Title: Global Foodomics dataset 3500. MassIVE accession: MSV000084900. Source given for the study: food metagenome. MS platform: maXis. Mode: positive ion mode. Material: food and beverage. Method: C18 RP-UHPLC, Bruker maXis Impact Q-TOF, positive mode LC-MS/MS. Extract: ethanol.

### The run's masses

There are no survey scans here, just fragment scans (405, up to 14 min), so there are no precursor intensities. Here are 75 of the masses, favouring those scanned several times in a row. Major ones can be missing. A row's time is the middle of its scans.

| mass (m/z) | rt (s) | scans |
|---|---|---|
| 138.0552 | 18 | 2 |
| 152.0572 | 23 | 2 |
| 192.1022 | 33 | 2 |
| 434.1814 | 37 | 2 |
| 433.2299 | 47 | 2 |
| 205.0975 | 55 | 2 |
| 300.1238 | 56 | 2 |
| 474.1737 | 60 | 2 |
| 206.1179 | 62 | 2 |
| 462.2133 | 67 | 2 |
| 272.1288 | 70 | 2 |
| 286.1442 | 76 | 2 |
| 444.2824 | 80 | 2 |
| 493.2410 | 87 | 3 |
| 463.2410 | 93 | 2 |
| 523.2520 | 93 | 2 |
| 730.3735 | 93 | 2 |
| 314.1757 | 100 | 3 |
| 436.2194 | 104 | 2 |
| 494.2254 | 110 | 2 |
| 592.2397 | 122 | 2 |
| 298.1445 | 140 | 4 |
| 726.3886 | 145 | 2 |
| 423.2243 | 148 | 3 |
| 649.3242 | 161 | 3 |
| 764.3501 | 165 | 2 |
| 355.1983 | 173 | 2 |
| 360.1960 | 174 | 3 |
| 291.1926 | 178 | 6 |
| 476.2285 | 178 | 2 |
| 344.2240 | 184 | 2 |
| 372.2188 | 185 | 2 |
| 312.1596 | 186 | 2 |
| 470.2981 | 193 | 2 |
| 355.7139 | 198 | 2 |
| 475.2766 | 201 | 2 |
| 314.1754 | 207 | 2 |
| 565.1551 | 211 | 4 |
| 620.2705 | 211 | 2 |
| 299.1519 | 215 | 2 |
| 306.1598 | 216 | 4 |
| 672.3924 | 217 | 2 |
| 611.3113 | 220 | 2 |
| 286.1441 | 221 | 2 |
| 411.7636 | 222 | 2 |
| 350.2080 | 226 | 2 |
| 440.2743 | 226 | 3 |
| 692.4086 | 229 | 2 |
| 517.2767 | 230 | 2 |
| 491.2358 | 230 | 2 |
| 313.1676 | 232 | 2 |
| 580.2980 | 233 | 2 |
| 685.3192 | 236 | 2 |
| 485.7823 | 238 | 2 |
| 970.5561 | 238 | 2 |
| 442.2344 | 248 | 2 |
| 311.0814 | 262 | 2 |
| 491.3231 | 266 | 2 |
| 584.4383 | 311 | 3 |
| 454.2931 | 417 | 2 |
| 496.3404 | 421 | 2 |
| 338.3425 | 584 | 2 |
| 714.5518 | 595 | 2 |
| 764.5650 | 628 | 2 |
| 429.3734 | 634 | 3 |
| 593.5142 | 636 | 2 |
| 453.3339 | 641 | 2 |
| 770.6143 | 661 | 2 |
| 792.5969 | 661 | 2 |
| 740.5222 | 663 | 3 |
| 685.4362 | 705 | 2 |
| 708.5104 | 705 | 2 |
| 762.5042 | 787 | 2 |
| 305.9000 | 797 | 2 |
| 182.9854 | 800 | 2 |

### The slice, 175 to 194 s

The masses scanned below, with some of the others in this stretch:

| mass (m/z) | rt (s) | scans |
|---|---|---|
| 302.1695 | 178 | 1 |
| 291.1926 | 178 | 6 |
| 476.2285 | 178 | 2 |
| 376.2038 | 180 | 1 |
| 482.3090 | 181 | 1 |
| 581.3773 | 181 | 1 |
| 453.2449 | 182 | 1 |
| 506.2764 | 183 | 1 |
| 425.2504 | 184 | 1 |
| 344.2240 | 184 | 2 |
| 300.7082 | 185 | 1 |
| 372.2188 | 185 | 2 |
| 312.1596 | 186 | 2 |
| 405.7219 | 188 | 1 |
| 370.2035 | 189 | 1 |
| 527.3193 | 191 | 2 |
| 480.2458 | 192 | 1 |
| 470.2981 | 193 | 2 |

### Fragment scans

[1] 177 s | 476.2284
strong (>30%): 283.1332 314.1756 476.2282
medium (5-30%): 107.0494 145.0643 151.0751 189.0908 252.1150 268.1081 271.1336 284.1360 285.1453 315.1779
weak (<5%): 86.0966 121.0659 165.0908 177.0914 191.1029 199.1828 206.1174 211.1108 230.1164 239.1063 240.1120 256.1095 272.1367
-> C25H34NO8+; most likely C25H33NO8 as [M+H]+. No structure assigned. Estimated probability 0.98. Likely class: Isoquinolines and derivatives.
Chance of each structure for C25H33NO8 [M+H]+: 20% COc1cc2c(cc1OC)C(Cc1ccc(OC3OC(CO)C(O)C(O)C3O)cc1)N(C)CC2 (in silico); 80% something else

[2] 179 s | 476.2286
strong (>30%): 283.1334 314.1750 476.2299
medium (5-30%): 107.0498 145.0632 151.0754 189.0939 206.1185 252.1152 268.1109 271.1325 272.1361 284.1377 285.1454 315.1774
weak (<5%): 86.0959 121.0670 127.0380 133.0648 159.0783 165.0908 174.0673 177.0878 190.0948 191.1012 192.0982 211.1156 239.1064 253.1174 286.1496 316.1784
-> C25H34NO8+; most likely C25H33NO8 as [M+H]+. No structure assigned. Estimated probability 0.98. Likely class: Isoquinolines and derivatives.
Chance of each structure for C25H33NO8 [M+H]+: 20% COc1cc2c(cc1OC)C(Cc1ccc(OC3OC(CO)C(O)C(O)C3O)cc1)N(C)CC2 (in silico); 80% something else

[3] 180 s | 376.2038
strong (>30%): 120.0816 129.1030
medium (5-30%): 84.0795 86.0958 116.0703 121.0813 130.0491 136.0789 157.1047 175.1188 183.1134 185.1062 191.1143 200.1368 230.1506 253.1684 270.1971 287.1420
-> Low-mass fragments fit 129.1030 C6H13N2O+, 120.0816 C8H10N+, 116.0703 C5H10NO2+. Possible markers: 120.0816 (phenylalanine immonium).

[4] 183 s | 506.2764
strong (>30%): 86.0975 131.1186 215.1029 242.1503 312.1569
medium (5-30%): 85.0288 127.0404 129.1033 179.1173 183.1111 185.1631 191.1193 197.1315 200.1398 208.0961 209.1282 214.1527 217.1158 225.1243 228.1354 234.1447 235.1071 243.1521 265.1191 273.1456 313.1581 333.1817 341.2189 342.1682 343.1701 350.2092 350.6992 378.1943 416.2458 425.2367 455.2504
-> Low-mass fragments fit 131.1186 C6H15N2O+, 129.1033 C6H13N2O+, 85.0288 C4H5O2+.

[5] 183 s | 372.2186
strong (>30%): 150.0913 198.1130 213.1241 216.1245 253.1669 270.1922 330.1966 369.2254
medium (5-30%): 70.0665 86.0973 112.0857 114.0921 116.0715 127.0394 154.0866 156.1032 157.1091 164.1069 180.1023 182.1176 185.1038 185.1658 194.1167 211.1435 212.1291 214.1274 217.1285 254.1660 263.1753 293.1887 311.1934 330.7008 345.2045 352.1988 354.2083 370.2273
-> Precursor loses H2O to 354.2083. Low-mass fragments fit 157.1091 C6H13N4O+, 154.0866 C8H12NO2+, 116.0715 C5H10NO2+, 114.0921 C6H12NO+, 86.0973 C5H12N+.

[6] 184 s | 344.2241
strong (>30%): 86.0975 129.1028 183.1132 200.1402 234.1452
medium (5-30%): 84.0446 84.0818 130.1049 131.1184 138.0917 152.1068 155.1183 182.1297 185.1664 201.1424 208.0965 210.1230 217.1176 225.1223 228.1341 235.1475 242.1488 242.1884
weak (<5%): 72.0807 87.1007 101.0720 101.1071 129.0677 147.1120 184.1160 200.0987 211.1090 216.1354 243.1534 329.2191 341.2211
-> Low-mass fragments fit 138.0917 C8H12NO+, 131.1184 C6H15N2O+, 129.1028 C6H13N2O+, 86.0975 C5H12N+, 84.0818 C5H10N+. Possible markers: 86.0975 (leucine or isoleucine immonium), 84.0818 (lysine or pipecolate immonium).

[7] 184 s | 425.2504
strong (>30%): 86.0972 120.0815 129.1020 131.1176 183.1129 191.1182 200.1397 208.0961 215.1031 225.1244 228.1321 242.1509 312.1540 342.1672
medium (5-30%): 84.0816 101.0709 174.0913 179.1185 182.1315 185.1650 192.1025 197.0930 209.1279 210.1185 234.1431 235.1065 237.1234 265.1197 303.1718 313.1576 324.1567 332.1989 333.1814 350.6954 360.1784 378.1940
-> Low-mass fragments fit 120.0815 C8H10N+, 101.0709 C4H9N2O+, 86.0972 C5H12N+, 84.0816 C5H10N+. Possible markers: 120.0815 (phenylalanine immonium), 86.0972 (leucine or isoleucine immonium).

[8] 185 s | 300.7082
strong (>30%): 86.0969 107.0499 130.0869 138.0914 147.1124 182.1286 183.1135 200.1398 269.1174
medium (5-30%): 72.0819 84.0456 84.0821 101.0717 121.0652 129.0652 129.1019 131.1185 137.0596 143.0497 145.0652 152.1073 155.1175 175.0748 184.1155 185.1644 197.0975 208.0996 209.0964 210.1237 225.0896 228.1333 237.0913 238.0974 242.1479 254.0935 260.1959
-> Low-mass fragments fit 86.0969 C5H12N+. Possible markers: 86.0969 (leucine or isoleucine immonium).

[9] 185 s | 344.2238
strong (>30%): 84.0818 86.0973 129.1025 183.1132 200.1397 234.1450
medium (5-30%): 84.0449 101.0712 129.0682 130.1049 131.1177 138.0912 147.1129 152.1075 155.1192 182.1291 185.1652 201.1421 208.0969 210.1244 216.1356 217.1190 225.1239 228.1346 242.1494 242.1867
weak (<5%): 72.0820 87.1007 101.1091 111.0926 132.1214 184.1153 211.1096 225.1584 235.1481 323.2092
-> Ion formula probably C21H30NO3+. This spectrum alone may not be enough to confirm it. Much of the strong signal is not assigned to this ion.

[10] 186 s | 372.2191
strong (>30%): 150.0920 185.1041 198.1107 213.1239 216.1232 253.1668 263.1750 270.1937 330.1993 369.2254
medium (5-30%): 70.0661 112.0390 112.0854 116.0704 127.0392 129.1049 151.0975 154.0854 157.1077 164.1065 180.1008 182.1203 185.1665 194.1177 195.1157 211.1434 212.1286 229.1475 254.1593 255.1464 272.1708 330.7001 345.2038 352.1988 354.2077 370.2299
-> Low-mass fragments fit 150.0920 C9H12NO+, 116.0704 C5H10NO2+, 112.0390 C5H6NO2+, 70.0661 C4H8N+. Possible markers: 70.0661 (proline immonium).

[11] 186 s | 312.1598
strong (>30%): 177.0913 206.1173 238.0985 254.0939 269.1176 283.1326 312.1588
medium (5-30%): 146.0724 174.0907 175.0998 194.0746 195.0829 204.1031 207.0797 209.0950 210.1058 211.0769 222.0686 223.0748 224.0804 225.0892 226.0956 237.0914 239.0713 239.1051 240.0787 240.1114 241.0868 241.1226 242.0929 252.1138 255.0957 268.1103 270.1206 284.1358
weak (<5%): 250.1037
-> [M+H]+ of C19H21NO3; best candidate, uncertain: Pronuciferine, COc1cc2c3c(c1OC)C1(C=CC(=O)C=C1)CC3N(C)CC2.

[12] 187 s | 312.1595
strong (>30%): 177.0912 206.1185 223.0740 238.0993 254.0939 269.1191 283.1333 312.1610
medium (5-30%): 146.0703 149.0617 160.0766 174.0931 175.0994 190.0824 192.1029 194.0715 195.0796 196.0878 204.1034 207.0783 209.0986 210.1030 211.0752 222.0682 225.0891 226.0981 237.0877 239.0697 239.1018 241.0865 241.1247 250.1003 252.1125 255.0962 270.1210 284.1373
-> [M+H]+ of C19H21NO3; best candidate, uncertain: Pronuciferine, COc1cc2c3c(c1OC)C1(C=CC(=O)C=C1)CC3N(C)CC2. Estimated probability 0.58.
Chance of each structure for C19H21NO3 [M+H]+: 58% Pronuciferine, COc1cc2c3c(c1OC)C1(C=CC(=O)C=C1)CC3N(C)CC2; 8% COc1cc2c(cc1OC)C1(Cc3ccccc3O1)CN(C)C2; 34% something else

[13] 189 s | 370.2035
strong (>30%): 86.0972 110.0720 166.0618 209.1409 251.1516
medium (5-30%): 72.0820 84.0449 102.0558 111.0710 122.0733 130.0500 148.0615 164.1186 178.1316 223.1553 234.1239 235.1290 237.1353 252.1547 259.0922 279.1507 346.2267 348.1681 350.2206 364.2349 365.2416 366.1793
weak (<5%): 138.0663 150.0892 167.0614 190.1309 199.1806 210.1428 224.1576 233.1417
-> Low-mass fragments fit 164.1186 C9H14N3+, 130.0500 C5H8NO3+, 102.0558 C4H8NO2+, 86.0972 C5H12N+, 84.0449 C4H6NO+. Possible markers: 86.0972 (leucine or isoleucine immonium).

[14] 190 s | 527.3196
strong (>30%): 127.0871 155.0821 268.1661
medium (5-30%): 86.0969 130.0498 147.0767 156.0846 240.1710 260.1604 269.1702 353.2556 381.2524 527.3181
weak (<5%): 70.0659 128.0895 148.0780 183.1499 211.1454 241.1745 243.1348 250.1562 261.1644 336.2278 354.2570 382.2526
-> Assigned ions: 268.1661 C13H22N3O3+, 155.0821 C7H11N2O2+. C24H43N6O7+; most likely C24H42N6O7 as [M+H]+. No structure assigned. Estimated probability 0.99. Likely class: Polypeptides.

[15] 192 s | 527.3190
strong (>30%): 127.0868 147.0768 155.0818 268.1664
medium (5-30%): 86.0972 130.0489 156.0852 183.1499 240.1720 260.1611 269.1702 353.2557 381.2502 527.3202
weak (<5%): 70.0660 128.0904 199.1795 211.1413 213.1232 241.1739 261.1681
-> Fragment formulas: 268.1664 C13H22N3O3+, 155.0818 C7H11N2O2+. C24H43N6O7+; most likely C24H42N6O7 as [M+H]+. No structure assigned. Estimated probability 0.99. Likely class: Polypeptides.

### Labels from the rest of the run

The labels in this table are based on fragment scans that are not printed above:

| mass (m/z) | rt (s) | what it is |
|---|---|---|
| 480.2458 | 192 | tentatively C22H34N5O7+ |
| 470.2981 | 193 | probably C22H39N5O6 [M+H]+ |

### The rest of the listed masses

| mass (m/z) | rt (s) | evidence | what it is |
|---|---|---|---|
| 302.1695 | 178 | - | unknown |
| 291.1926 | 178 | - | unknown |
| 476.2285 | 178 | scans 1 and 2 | probably C25H33NO8 [M+H]+ |
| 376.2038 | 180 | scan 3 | unknown |
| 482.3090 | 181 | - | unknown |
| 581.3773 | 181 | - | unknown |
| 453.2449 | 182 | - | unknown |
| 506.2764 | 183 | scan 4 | unknown |
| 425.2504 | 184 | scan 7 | unknown |
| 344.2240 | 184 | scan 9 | tentatively C21H30NO3+ (the spectrum may be mixed) |
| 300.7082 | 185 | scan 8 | unknown |
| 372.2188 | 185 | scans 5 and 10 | unknown |
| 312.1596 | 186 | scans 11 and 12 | tentatively Pronuciferine, C19H21NO3 [M+H]+ |
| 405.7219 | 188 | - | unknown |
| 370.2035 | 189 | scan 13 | unknown |
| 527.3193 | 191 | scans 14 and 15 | probably C24H42N6O7 [M+H]+ |